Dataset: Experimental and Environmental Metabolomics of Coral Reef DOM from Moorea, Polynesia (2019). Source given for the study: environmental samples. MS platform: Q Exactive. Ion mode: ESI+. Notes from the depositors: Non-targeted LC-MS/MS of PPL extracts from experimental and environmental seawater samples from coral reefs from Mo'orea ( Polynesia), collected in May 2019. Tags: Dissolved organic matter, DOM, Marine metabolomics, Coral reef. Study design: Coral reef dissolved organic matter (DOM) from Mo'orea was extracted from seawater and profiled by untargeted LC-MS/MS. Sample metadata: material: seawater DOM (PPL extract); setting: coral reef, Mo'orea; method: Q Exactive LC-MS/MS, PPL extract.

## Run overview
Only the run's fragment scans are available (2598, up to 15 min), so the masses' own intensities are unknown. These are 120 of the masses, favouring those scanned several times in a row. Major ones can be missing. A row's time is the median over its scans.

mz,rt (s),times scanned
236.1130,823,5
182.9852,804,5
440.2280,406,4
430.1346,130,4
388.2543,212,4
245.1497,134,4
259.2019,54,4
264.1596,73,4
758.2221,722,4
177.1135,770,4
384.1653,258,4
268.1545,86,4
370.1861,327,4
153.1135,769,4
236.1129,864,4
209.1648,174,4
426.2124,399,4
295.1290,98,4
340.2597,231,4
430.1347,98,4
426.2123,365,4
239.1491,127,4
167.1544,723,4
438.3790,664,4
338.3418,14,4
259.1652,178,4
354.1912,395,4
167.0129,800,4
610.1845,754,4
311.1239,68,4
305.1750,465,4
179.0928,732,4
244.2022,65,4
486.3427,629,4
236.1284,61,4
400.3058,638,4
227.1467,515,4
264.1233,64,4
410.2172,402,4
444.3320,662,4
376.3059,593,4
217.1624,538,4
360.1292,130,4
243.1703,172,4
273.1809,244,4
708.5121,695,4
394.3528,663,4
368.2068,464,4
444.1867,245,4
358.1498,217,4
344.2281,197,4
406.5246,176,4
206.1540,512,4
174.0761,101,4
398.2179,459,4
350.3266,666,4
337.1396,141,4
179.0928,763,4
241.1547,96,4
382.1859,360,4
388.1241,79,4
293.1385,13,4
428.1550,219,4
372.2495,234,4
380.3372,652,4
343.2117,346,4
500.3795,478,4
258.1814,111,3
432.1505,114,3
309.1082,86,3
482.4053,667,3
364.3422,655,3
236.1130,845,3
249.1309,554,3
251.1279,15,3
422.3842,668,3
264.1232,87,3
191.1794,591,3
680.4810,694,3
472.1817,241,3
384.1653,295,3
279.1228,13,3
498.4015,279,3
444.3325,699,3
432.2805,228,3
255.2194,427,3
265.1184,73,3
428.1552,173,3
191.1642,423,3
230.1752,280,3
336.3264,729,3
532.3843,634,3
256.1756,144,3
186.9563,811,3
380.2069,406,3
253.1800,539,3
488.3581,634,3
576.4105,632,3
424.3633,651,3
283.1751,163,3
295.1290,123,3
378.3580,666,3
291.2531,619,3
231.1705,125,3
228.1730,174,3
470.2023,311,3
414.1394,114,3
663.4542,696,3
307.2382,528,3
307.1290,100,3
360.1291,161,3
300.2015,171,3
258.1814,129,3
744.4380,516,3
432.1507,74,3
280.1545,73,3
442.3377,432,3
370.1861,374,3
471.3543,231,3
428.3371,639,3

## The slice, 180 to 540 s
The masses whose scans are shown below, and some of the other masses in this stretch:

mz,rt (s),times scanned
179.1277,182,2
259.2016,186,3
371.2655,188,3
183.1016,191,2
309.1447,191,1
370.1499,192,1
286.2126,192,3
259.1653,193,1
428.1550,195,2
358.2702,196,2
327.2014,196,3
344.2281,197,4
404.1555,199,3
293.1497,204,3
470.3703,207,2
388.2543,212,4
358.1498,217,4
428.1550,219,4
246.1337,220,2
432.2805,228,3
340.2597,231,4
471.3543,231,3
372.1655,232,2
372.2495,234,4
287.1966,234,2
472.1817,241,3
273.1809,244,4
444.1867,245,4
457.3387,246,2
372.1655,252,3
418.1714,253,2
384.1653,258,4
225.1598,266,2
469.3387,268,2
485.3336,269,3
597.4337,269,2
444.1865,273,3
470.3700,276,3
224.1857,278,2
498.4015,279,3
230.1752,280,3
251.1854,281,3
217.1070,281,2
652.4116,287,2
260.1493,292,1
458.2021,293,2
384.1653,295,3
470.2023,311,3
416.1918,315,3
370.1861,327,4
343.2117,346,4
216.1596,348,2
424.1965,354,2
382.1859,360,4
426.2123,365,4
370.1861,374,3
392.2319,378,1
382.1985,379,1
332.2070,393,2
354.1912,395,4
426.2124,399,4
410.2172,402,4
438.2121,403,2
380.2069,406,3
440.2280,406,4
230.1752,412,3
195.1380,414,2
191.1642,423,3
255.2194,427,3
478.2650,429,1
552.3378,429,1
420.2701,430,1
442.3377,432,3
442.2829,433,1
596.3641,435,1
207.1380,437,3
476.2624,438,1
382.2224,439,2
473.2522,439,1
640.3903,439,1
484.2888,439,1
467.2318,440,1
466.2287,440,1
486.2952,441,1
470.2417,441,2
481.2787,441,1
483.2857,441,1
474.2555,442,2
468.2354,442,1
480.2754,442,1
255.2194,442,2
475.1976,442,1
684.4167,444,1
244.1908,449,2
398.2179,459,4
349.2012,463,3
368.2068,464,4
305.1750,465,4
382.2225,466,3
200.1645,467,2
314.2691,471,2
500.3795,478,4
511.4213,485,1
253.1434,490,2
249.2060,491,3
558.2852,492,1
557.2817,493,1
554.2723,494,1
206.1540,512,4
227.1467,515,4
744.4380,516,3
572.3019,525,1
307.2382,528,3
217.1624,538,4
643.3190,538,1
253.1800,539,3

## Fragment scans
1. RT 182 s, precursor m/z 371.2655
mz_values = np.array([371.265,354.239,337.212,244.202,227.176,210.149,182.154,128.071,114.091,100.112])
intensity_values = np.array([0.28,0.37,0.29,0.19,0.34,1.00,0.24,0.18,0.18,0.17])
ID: Likely N'-[6-[(6-amino-6-oxohexanoyl)amino]hexyl]hexanediamide, NC(=O)CCCCC(=O)NCCCCCCNC(=O)CCCCC(N)=O (C18H34N4O4, [M+H]+).
Annotated peaks: m/z 100.112 C6H14N+; m/z 114.091 C6H12NO+; m/z 128.071 C6H10NO2+; m/z 182.154 C11H20NO+ (loss of C7H15N3O3); m/z 210.149 C12H20NO2+ (loss of C6H15N3O2); m/z 227.176 C12H23N2O2+ (loss of C6H12N2O2); m/z 244.202 C12H26N3O2+ (loss of C6H9NO2); m/z 354.239 C18H32N3O4+ (loss of NH3); m/z 371.265 precursor
Candidates for C18H34N4O4 [M+H]+, with the chance of each: 0.75 N'-[6-[(6-amino-6-oxohexanoyl)amino]hexyl]hexanediamide, NC(=O)CCCCC(=O)NCCCCCCNC(=O)CCCCC(N)=O; 0.25 something else

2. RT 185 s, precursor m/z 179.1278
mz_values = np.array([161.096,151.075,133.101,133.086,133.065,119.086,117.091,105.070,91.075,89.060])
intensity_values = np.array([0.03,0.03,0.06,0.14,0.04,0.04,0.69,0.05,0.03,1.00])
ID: Tentatively 2-[2-(2-Ethoxyethoxy)ethoxy]ethanol, CCOCCOCCOCCO or a related isomer (C8H18O4, [M+H]+). Class: Organooxygen compounds.
Annotated peaks: m/z 89.060 C4H9O2+ (loss of C4H10O2); m/z 117.091 C6H13O2+ (loss of C2H6O2); m/z 133.086 C6H13O3+ (loss of C2H6O)
Candidates for C8H18O4 [M+H]+, with the chance of each: 0.28 2-[2-(2-Ethoxyethoxy)ethoxy]ethanol, CCOCCOCCOCCO; 0.72 something else

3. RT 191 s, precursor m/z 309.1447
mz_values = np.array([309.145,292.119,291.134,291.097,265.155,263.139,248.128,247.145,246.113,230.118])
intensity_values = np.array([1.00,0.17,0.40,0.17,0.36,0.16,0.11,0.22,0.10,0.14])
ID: Ion formula C15H21N2O5+; adduct and structure open.
Annotated peaks: m/z 230.118 C14H16NO2+ (loss of CH5NO3); m/z 246.113 C14H16NO3+ (loss of CH5NO2); m/z 247.145 C14H19N2O2+ (loss of CH2O3); m/z 248.128 C14H18NO3+ (loss of CH3NO2); m/z 263.139 C14H19N2O3+ (loss of CH2O2); m/z 265.155 C14H21N2O3+ (loss of CO2); m/z 291.134 C15H19N2O4+ (loss of H2O); m/z 292.119 C15H18NO5+ (loss of NH3); m/z 309.145 precursor

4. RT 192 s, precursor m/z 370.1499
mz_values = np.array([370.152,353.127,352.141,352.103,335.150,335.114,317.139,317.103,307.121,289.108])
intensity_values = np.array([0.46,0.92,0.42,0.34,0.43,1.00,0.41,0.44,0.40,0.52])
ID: Ion formula C17H24NO8+; adduct and structure open.

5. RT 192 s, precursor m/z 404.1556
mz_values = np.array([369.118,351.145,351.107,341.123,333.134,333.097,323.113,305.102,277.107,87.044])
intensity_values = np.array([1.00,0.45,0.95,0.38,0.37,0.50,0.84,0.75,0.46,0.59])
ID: C17H26NO10+; most likely C17H22O10 as [M+NH4]+. No structure assigned.
Annotated peaks: m/z 87.044 C4H7O2+; m/z 277.107 C15H17O5+; m/z 305.102 C16H17O6+; m/z 323.113 C16H19O7+; m/z 333.097 C17H17O7+; m/z 341.123 C16H21O8+ (loss of CH5NO2); m/z 351.107 C17H19O8+ (loss of 2 H2O + NH3); m/z 369.118 C17H21O9+ (loss of H2O + NH3)

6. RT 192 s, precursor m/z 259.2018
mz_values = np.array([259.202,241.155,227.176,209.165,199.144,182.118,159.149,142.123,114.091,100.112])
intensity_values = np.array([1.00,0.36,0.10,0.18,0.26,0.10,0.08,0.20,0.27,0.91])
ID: Tentatively 7-(6-aminohexylamino)-7-oxoheptanoic acid, NCCCCCCNC(=O)CCCCCC(=O)O or a related isomer (C13H26N2O3, [M+H]+). Class: Fatty Acyls.
Annotated peaks: m/z 100.112 C6H14N+ (loss of C7H13NO3); m/z 114.091 C6H12NO+ (loss of C7H15NO2); m/z 142.123 C8H16NO+ (loss of C5H11NO2); m/z 159.149 C8H19N2O+ (loss of C5H8O2); m/z 182.118 C10H16NO2+; m/z 199.144 C10H19N2O2+ (loss of C3H8O); m/z 209.165 C12H21N2O+; m/z 227.176 C12H23N2O2+ (loss of CH4O); m/z 259.202 precursor
Candidates for C13H26N2O3 [M+H]+, with the chance of each: 0.35 7-(6-aminohexylamino)-7-oxoheptanoic acid, NCCCCCCNC(=O)CCCCCC(=O)O; 0.04 methyl 6-(6-aminohexylamino)-6-oxohexanoate, COC(=O)CCCCC(=O)NCCCCCCN; 0.61 something else

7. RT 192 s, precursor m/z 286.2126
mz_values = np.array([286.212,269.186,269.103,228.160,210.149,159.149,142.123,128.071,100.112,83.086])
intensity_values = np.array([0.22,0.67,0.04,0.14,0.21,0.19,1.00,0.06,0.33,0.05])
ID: C14H28N3O3+; most likely C14H27N3O3 as [M+H]+. No structure assigned.
Annotated peaks: m/z 83.086 C6H11+; m/z 100.112 C6H14N+ (loss of C8H14N2O3); m/z 128.071 C6H10NO2+ (loss of C8H18N2O); m/z 142.123 C8H16NO+ (loss of C6H12N2O2); m/z 159.149 C8H19N2O+ (loss of C6H9NO2); m/z 210.149 C12H20NO2+ (loss of C2H8N2O); m/z 228.160 C12H22NO3+ (loss of C2H6N2); m/z 269.186 C14H25N2O3+ (loss of NH3); m/z 286.212 precursor
Candidates for C14H27N3O3 [M+H]+, with the chance of each: 0.19 CC(=O)NCCCCCCNC(=O)CCCCC(N)=O (in silico); 0.81 something else

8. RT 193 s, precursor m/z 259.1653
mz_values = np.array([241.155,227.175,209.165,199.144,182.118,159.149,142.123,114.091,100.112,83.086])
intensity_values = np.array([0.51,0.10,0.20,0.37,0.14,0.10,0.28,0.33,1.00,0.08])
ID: C12H23N2O4+; most likely C12H22N2O4 as [M+H]+. No structure assigned.
Annotated peaks: m/z 83.086 C6H11+ (loss of C6H12N2O4); m/z 100.112 C6H14N+ (loss of C6H9NO4); m/z 114.091 C6H12NO+ (loss of C6H11NO3); m/z 142.123 C8H16NO+ (loss of C4H7NO3); m/z 159.149 C8H19N2O+ (loss of C4H4O3); m/z 182.118 C10H16NO2+ (loss of C2H7NO2); m/z 199.144 C10H19N2O2+ (loss of C2H4O2); m/z 241.155 C12H21N2O3+ (loss of H2O)

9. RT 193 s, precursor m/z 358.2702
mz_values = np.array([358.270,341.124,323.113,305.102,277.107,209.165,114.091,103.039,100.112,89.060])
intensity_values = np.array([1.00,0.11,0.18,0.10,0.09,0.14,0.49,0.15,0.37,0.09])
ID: Tentatively 6-[6-(6-aminohexanoylamino)hexanoylamino]hexanoic acid, NCCCCCC(=O)NCCCCCC(=O)NCCCCCC(=O)O or a related isomer (C18H35N3O4, [M+H]+). Class: Fatty Acyls.
Annotated peaks: m/z 100.112 C6H14N+; m/z 103.039 C4H7O3+; m/z 114.091 C6H12NO+; m/z 209.165 C12H21N2O+ (loss of C6H15NO3); m/z 358.270 precursor
Candidates for C18H35N3O4 [M+H]+, with the chance of each: 0.10 6-[6-(6-aminohexanoylamino)hexanoylamino]hexanoic acid, NCCCCCC(=O)NCCCCCC(=O)NCCCCCC(=O)O; 0.90 something else

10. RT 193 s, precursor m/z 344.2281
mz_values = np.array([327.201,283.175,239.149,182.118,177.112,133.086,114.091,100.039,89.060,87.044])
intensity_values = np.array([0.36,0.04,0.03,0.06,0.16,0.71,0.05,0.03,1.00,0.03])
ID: heptaethylene glycol, OCCOCCOCCOCCOCCOCCOCCO; C14H30O8, [M+NH4]+. No standard was run. Class: Organooxygen compounds.
Annotated peaks: m/z 89.060 C4H9O2+; m/z 133.086 C6H13O3+; m/z 177.112 C8H17O4+; m/z 182.118 C10H16NO2+; m/z 327.201 C14H31O8+ (loss of NH3)
Candidates for C14H30O8 [M+NH4]+, with the chance of each: 0.94 heptaethylene glycol, OCCOCCOCCOCCOCCOCCOCCO; 0.06 something else

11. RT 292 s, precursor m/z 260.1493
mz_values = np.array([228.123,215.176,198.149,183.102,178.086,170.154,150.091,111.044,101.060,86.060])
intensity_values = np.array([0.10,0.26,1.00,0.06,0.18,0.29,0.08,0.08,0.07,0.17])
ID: C12H22NO5+; most likely C12H21NO5 as [M+H]+. No structure assigned.
Annotated peaks: m/z 86.060 C4H8NO+ (loss of C8H14O4); m/z 101.060 C5H9O2+ (loss of C7H13NO3); m/z 111.044 C6H7O2+ (loss of C6H15NO3); m/z 150.091 C9H12NO+; m/z 170.154 C10H20NO+ (loss of C2H2O4); m/z 178.086 C10H12NO2+; m/z 183.102 C10H15O3+ (loss of C2H7NO2); m/z 198.149 C11H20NO2+ (loss of CH2O3); m/z 228.123 C11H18NO4+ (loss of CH4O)
Candidates for C12H21NO5 [M+H]+, with the chance of each: 0.10 O=C(O)CCCCCCC(=O)NCCCC(=O)O (in silico); 0.90 something else

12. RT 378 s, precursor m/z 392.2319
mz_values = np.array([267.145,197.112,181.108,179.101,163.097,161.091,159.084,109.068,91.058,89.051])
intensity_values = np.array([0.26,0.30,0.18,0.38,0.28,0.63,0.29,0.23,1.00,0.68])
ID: No formula scored well. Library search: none.

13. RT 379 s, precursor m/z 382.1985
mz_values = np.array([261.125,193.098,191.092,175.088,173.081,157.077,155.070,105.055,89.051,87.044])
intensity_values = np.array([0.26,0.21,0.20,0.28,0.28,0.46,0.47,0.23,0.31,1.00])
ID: Best ion formula, uncertain: C16H30NO9+. What was isolated is the M+2 isotope of that ion.

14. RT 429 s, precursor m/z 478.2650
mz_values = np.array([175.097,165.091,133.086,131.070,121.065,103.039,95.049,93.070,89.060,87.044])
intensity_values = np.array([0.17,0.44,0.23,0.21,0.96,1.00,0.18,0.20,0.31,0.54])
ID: [M+NH4]+ of C22H36O10; best candidate, uncertain: O=C(O)COCCOCCOCCOCCOCCOCCOCCOc1ccccc1.
Annotated peaks: m/z 87.044 C4H7O2+; m/z 89.060 C4H9O2+; m/z 93.070 C7H9+; m/z 95.049 C6H7O+; m/z 103.039 C4H7O3+; m/z 121.065 C8H9O+; m/z 131.070 C6H11O3+; m/z 133.086 C6H13O3+; m/z 165.091 C10H13O2+; m/z 175.097 C8H15O4+
Candidates for C22H36O10 [M+NH4]+, with the chance of each: 0.53 O=C(O)COCCOCCOCCOCCOCCOCCOCCOc1ccccc1; 0.47 something else

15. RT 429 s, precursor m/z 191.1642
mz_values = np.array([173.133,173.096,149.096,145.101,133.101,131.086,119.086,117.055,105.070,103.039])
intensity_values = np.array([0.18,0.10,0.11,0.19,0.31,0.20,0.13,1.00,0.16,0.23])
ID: Best ion formula, uncertain: C10H23O3+. A better scan would help confirm this. Much of the strong signal is not assigned to this ion.

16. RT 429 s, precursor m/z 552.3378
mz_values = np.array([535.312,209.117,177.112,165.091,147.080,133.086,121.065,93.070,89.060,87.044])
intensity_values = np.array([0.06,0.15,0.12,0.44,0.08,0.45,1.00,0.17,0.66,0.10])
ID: Likely OCCOCCOCCOCCOCCOCCOCCOCCOCCOCCOc1ccccc1 (C26H46O11, [M+NH4]+). Class: Phenol ethers.
Annotated peaks: m/z 87.044 C4H7O2+; m/z 89.060 C4H9O2+; m/z 93.070 C7H9+; m/z 121.065 C8H9O+; m/z 133.086 C6H13O3+; m/z 147.080 C10H11O+; m/z 165.091 C10H13O2+; m/z 177.112 C8H17O4+; m/z 209.117 C12H17O3+; m/z 535.312 C26H47O11+ (loss of NH3)
Candidates for C26H46O11 [M+NH4]+, with the chance of each: 0.74 OCCOCCOCCOCCOCCOCCOCCOCCOCCOCCOc1ccccc1; 0.26 something else

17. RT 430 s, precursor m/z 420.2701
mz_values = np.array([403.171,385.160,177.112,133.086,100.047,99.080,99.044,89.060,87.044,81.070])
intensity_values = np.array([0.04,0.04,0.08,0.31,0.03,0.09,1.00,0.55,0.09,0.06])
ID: By mass alone: 133.086 C6H13O3+, 99.080 C6H11O+, 99.044 C5H7O2+, 89.060 C4H9O2+, 87.044 C4H7O2+, 81.070 C6H9+. Often a marker: 133.086 (polyethylene glycol unit), 89.060 (polyethylene glycol unit); isomers are possible. Tentative formulas, best first: C19H38N3O7+ 0.12. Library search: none.

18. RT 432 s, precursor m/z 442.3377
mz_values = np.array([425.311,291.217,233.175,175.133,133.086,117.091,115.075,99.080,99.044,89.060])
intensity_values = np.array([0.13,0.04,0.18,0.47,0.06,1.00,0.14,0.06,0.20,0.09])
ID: Likely PPG (7), CC(O)COC(C)COC(C)COC(C)COC(C)COC(C)COC(C)CO (C21H44O8, [M+NH4]+). Class: Organooxygen compounds.
Annotated peaks: m/z 89.060 C4H9O2+; m/z 99.044 C5H7O2+; m/z 99.080 C6H11O+; m/z 115.075 C6H11O2+; m/z 117.091 C6H13O2+; m/z 133.086 C6H13O3+; m/z 175.133 C9H19O3+; m/z 233.175 C12H25O4+; m/z 425.311 C21H45O8+ (loss of NH3)
Candidates for C21H44O8 [M+NH4]+, with the chance of each: 0.75 PPG (7), CC(O)COC(C)COC(C)COC(C)COC(C)COC(C)COC(C)CO; 0.04 CC(O)COCC(C)OCC(C)OCC(C)OCC(C)OCC(C)OCC(C)O; 0.21 something else

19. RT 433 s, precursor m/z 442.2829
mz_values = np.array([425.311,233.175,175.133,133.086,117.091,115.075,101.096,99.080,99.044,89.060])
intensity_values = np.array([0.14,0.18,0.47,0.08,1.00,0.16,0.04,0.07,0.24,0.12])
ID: By mass alone: 133.086 C6H13O3+, 117.091 C6H13O2+, 115.075 C6H11O2+, 99.080 C6H11O+, 99.044 C5H7O2+, 89.060 C4H9O2+. No formula scored well. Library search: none.

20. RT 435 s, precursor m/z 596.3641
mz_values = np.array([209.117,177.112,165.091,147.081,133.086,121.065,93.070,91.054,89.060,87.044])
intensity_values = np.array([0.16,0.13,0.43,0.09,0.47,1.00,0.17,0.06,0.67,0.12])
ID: [M+NH4]+ of C28H50O12; best candidate, uncertain: OCCOCCOCCOCCOCCOCCOCCOCCOCCOCCOCCOc1ccccc1. Class: Phenol ethers.
Annotated peaks: m/z 87.044 C4H7O2+; m/z 89.060 C4H9O2+; m/z 91.054 C7H7+; m/z 93.070 C7H9+; m/z 121.065 C8H9O+; m/z 133.086 C6H13O3+; m/z 147.081 C10H11O+; m/z 165.091 C10H13O2+; m/z 177.112 C8H17O4+; m/z 209.117 C12H17O3+
Candidates for C28H50O12 [M+NH4]+, with the chance of each: 0.69 OCCOCCOCCOCCOCCOCCOCCOCCOCCOCCOCCOc1ccccc1; 0.31 something else

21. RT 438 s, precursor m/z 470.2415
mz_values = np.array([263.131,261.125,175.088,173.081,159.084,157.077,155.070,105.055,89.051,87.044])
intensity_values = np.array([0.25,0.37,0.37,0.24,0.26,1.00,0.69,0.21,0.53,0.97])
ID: By mass alone: 173.081 C8H13O4+, 155.070 C8H11O3+, 105.055 C4H9O3+, 87.044 C4H7O2+. No formula scored well. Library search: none.

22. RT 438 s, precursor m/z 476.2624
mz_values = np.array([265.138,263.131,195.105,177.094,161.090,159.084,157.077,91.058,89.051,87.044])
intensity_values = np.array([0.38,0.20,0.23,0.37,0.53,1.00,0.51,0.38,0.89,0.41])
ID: By mass alone: 87.044 C4H7O2+. No formula scored well. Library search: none.

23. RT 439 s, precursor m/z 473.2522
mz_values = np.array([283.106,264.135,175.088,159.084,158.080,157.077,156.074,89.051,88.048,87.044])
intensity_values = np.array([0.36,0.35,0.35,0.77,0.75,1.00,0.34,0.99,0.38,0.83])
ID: By mass alone: 87.044 C4H7O2+. No formula scored well. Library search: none.

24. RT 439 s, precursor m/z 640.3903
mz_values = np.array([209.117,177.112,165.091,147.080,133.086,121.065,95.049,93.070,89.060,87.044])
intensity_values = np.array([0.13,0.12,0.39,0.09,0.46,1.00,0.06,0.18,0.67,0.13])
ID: Likely OCCOCCOCCOCCOCCOCCOCCOCCOCCOCCOCCOCCOc1ccccc1 (C30H54O13, [M+NH4]+). Class: Phenol ethers.
Annotated peaks: m/z 87.044 C4H7O2+; m/z 89.060 C4H9O2+; m/z 93.070 C7H9+; m/z 95.049 C6H7O+; m/z 121.065 C8H9O+; m/z 133.086 C6H13O3+; m/z 147.080 C10H11O+; m/z 165.091 C10H13O2+; m/z 177.112 C8H17O4+; m/z 209.117 C12H17O3+
Candidates for C30H54O13 [M+NH4]+, with the chance of each: 0.75 OCCOCCOCCOCCOCCOCCOCCOCCOCCOCCOCCOCCOc1ccccc1; 0.25 something else

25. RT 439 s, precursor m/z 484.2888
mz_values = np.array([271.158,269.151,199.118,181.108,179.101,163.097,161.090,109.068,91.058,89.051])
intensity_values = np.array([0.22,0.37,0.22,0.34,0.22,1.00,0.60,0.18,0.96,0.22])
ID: No formula scored well. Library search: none.

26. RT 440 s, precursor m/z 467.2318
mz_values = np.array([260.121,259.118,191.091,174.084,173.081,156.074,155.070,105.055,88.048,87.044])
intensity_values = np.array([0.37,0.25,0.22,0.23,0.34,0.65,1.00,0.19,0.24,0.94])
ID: C20H36NO11+; most likely C20H32O11 as [M+NH4]+. No structure assigned. What was isolated is the M+1 isotope of that ion.

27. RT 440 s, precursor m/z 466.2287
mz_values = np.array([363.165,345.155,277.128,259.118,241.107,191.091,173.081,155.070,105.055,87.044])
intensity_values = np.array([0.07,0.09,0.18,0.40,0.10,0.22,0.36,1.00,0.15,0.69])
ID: Likely CC(O)CC(=O)OC(C)CC(=O)OC(C)CC(=O)OC(C)CC(=O)OC(C)CC(=O)O (C20H32O11, [M+NH4]+). Class: Carboxylic acids and derivatives.
Annotated peaks: m/z 87.044 C4H7O2+; m/z 105.055 C4H9O3+; m/z 155.070 C8H11O3+; m/z 173.081 C8H13O4+; m/z 191.091 C8H15O5+; m/z 241.107 C12H17O5+; m/z 259.118 C12H19O6+; m/z 277.128 C12H21O7+ (loss of C8H15NO4); m/z 345.155 C16H25O8+ (loss of C4H11NO3); m/z 363.165 C16H27O9+ (loss of C4H9NO2)
Candidates for C20H32O11 [M+NH4]+, with the chance of each: 0.74 CC(O)CC(=O)OC(C)CC(=O)OC(C)CC(=O)OC(C)CC(=O)OC(C)CC(=O)O; 0.26 something else

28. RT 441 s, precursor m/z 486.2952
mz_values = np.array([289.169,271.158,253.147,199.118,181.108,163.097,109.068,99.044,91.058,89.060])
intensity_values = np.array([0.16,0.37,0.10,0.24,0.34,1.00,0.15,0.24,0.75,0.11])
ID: By mass alone: 99.044 C5H7O2+, 89.060 C4H9O2+. No formula scored well. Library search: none.

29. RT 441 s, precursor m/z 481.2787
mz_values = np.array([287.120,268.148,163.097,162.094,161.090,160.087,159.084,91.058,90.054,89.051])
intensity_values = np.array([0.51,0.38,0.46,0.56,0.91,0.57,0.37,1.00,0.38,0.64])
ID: By mass alone: 160.087 C9H10N3+. No formula scored well. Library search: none.

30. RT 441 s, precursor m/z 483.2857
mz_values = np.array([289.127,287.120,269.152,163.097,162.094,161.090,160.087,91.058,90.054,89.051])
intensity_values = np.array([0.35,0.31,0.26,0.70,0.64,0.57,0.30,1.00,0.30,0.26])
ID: By mass alone: 160.087 C9H10N3+. No formula scored well. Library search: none.

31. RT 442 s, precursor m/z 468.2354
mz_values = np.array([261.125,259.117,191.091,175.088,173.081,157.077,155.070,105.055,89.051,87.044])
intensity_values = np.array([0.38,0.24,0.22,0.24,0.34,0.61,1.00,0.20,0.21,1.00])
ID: Best ion formula, uncertain: C20H36NO11+. What was isolated is the M+2 isotope of that ion.

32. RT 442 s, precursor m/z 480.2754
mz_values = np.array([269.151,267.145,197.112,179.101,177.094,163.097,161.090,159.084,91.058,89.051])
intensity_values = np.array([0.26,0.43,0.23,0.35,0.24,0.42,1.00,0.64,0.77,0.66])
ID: No formula scored well. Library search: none.

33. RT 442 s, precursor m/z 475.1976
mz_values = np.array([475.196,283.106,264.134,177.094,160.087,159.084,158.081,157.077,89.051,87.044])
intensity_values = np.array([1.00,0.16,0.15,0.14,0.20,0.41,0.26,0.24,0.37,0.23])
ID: By mass alone: 87.044 C4H7O2+. No formula scored well. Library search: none.

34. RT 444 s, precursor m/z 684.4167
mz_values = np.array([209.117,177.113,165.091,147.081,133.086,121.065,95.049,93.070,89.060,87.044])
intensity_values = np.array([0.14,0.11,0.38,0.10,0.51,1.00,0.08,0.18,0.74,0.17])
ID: [M+NH4]+ of C32H58O14; best candidate, uncertain: OCCOCCOCCOCCOCCOCCOCCOCCOCCOCCOCCOCCOCCOc1ccccc1. Class: Phenol ethers.
Annotated peaks: m/z 87.044 C4H7O2+; m/z 89.060 C4H9O2+; m/z 93.070 C7H9+; m/z 95.049 C6H7O+; m/z 121.065 C8H9O+; m/z 133.086 C6H13O3+; m/z 147.081 C10H11O+; m/z 165.091 C10H13O2+; m/z 177.113 C8H17O4+; m/z 209.117 C12H17O3+
Candidates for C32H58O14 [M+NH4]+, with the chance of each: 0.61 OCCOCCOCCOCCOCCOCCOCCOCCOCCOCCOCCOCCOCCOc1ccccc1; 0.39 something else

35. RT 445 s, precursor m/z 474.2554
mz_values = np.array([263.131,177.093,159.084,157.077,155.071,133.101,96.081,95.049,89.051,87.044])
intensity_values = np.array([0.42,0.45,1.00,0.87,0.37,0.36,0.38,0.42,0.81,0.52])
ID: By mass alone: 155.071 C8H11O3+, 133.101 C10H13+, 96.081 C6H10N+, 95.049 C6H7O+, 87.044 C4H7O2+. No formula scored well. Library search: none.

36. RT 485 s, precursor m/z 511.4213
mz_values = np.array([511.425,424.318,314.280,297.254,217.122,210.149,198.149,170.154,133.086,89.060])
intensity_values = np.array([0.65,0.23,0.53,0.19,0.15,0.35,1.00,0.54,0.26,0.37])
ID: C28H55N4O4+; most likely C28H54N4O4 as [M+H]+. No structure assigned. A better scan would help confirm this.
Annotated peaks: m/z 170.154 C10H20NO+; m/z 198.149 C11H20NO2+; m/z 210.149 C12H20NO2+; m/z 217.122 C14H17O2+; m/z 297.254 C17H33N2O2+; m/z 314.280 C17H36N3O2+ (loss of C11H19NO2); m/z 424.318 C23H42N3O4+ (loss of C5H13N); m/z 511.425 precursor
Candidates for C28H54N4O4 [M+H]+, with the chance of each: 0.14 CCCCCNC(=O)CCCCC(=O)NCCCCCCNC(=O)CCCCC(=O)NCCCCC (in silico); 0.86 something else

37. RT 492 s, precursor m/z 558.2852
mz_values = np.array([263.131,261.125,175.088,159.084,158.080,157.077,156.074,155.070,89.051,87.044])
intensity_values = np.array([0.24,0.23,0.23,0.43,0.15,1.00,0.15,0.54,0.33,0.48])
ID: By mass alone: 155.070 C8H11O3+, 87.044 C4H7O2+. No formula scored well. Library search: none.

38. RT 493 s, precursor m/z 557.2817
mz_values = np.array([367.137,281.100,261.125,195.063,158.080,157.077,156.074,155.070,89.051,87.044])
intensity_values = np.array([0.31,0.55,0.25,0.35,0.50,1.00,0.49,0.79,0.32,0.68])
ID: By mass alone: 155.070 C8H11O3+, 87.044 C4H7O2+. No formula scored well. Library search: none.

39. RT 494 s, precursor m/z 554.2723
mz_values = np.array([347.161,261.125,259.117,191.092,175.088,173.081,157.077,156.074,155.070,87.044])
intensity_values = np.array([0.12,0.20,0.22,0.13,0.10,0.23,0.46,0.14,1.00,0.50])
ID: [M+NH4]+ of C24H38O13; best candidate, uncertain: CC(O)CC(=O)OC(C)CC(=O)OC(C)CC(=O)OC(C)CC(=O)OC(C)CC(=O)OC(C)CC(=O)O. Class: Carboxylic acids and derivatives. What was isolated is the M+2 isotope of that ion.

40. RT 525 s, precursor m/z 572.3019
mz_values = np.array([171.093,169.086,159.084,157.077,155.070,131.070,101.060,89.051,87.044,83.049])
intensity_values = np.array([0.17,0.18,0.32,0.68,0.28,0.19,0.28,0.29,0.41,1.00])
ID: By mass alone: 169.086 C9H13O3+, 155.070 C8H11O3+, 131.070 C6H11O3+, 101.060 C5H9O2+, 87.044 C4H7O2+, 83.049 C5H7O+. No formula scored well. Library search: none.

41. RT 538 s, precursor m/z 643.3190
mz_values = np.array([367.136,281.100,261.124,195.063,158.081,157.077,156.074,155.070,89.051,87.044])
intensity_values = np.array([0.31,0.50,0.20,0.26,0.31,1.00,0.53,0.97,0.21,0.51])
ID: By mass alone: 155.070 C8H11O3+, 87.044 C4H7O2+. No formula scored well. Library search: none.

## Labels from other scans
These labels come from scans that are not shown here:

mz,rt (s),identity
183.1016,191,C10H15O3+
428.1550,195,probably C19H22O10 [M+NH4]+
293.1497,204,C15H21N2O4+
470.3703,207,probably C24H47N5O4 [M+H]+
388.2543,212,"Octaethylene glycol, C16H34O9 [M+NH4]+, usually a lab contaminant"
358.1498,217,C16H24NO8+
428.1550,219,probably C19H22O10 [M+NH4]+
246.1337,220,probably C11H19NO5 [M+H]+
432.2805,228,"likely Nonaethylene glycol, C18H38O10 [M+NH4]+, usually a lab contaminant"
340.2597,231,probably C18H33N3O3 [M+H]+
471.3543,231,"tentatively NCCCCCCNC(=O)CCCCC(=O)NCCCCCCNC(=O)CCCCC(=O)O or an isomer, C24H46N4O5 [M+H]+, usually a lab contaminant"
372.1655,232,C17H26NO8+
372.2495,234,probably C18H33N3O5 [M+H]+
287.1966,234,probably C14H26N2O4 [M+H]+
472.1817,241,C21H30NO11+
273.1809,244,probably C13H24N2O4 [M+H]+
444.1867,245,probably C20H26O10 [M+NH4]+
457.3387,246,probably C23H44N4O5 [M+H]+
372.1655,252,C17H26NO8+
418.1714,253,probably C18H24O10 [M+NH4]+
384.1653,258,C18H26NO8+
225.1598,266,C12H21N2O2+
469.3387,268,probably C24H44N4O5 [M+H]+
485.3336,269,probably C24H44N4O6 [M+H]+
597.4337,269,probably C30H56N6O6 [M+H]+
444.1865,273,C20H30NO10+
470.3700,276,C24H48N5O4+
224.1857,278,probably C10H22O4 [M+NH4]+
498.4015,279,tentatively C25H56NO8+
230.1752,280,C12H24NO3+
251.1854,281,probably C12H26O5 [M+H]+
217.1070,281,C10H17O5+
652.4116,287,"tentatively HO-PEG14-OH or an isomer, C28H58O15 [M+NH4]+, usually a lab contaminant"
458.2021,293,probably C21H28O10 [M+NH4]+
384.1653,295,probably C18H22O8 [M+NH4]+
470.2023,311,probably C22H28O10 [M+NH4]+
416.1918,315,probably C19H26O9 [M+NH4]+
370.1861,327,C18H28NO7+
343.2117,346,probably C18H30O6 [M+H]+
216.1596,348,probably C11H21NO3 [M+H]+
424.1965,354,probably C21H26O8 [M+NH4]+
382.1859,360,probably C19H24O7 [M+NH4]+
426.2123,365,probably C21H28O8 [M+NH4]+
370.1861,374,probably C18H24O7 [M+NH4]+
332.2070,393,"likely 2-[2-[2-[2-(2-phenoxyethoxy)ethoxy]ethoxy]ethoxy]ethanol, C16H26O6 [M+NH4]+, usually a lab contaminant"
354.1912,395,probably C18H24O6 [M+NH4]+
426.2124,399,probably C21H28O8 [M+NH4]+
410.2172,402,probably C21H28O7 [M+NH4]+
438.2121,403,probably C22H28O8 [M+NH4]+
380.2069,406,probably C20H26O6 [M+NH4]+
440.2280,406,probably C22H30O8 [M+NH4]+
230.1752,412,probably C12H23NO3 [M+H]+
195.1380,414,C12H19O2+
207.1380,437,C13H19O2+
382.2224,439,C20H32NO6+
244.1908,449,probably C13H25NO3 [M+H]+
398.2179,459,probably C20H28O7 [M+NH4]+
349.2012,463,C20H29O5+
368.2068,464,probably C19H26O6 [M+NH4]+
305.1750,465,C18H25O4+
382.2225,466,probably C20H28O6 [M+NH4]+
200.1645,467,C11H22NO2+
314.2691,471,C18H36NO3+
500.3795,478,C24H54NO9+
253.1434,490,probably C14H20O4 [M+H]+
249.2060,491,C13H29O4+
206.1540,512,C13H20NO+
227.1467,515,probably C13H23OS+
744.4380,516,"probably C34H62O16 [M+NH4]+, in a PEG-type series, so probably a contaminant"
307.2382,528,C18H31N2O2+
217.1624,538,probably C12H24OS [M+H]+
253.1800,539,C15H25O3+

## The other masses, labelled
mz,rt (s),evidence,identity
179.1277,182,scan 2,"tentatively 2-[2-(2-Ethoxyethoxy)ethoxy]ethanol or an isomer, C8H18O4 [M+H]+, usually a lab contaminant"
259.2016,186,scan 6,"tentatively 7-(6-aminohexylamino)-7-oxoheptanoic acid or an isomer, C13H26N2O3 [M+H]+, usually a lab contaminant"
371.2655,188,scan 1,"likely N'-[6-[(6-amino-6-oxohexanoyl)amino]hexyl]hexanediamide, C18H34N4O4 [M+H]+, usually a lab contaminant"
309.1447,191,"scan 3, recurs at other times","C15H21N2O5+ (perhaps background, or a peak's tail)"
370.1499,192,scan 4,probably C17H24NO8+
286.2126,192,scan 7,probably C14H27N3O3 [M+H]+
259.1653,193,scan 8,probably C12H22N2O4 [M+H]+
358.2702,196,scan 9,"tentatively 6-[6-(6-aminohexanoylamino)hexanoylamino]hexanoic acid or an isomer, C18H35N3O4 [M+H]+, usually a lab contaminant"
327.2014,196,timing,"probably [M+H]+ of the molecule that gives 344.2281 (heptaethylene glycol), usually a lab contaminant"
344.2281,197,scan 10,"heptaethylene glycol, C14H30O8 [M+NH4]+, usually a lab contaminant"
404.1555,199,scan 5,probably C17H22O10 [M+NH4]+
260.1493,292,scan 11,probably C12H21NO5 [M+H]+
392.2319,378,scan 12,unknown
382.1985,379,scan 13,perhaps an isotope peak of C16H30NO9+
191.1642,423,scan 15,tentatively C10H23O3+ (the spectrum may be mixed)
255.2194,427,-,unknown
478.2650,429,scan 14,"tentatively O=C(O)COCCOCCOCCOCCOCCOCCOCCOc1ccccc1, C22H36O10 [M+NH4]+, usually a lab contaminant"
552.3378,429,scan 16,"likely OCCOCCOCCOCCOCCOCCOCCOCCOCCOCCOc1ccccc1, C26H46O11 [M+NH4]+, usually a lab contaminant"
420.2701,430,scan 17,unknown
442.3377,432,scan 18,"likely PPG (7), C21H44O8 [M+NH4]+, usually a lab contaminant"
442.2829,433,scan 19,unknown
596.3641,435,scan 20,"tentatively OCCOCCOCCOCCOCCOCCOCCOCCOCCOCCOCCOc1ccccc1, C28H50O12 [M+NH4]+, usually a lab contaminant"
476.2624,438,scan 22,unknown
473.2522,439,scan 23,unknown
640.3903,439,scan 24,"likely OCCOCCOCCOCCOCCOCCOCCOCCOCCOCCOCCOCCOc1ccccc1, C30H54O13 [M+NH4]+, usually a lab contaminant"
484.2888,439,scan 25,unknown
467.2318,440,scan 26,perhaps an isotope peak of C20H36NO11+
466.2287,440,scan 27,"likely CC(O)CC(=O)OC(C)CC(=O)OC(C)CC(=O)OC(C)CC(=O)OC(C)CC(=O)O, C20H32O11 [M+NH4]+"
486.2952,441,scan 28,unknown
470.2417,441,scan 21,unknown
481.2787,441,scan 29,unknown
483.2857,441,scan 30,unknown
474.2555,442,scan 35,unknown
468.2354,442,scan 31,perhaps an isotope peak of C20H36NO11+
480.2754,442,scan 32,unknown
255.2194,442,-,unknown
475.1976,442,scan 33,unknown
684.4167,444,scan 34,"tentatively OCCOCCOCCOCCOCCOCCOCCOCCOCCOCCOCCOCCOCCOc1ccccc1, C32H58O14 [M+NH4]+, usually a lab contaminant"
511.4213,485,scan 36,probably C28H54N4O4 [M+H]+
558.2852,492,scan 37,unknown
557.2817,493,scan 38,unknown
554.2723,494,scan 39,perhaps an isotope peak of C24H42NO13+
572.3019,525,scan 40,unknown
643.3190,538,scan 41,unknown

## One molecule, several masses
- At 197 s, 2 masses probably come from one molecule, heptaethylene glycol (C14H30O8), usually a lab contaminant: 344.2281 [M+NH4]+ and 327.2014 [M+H]+.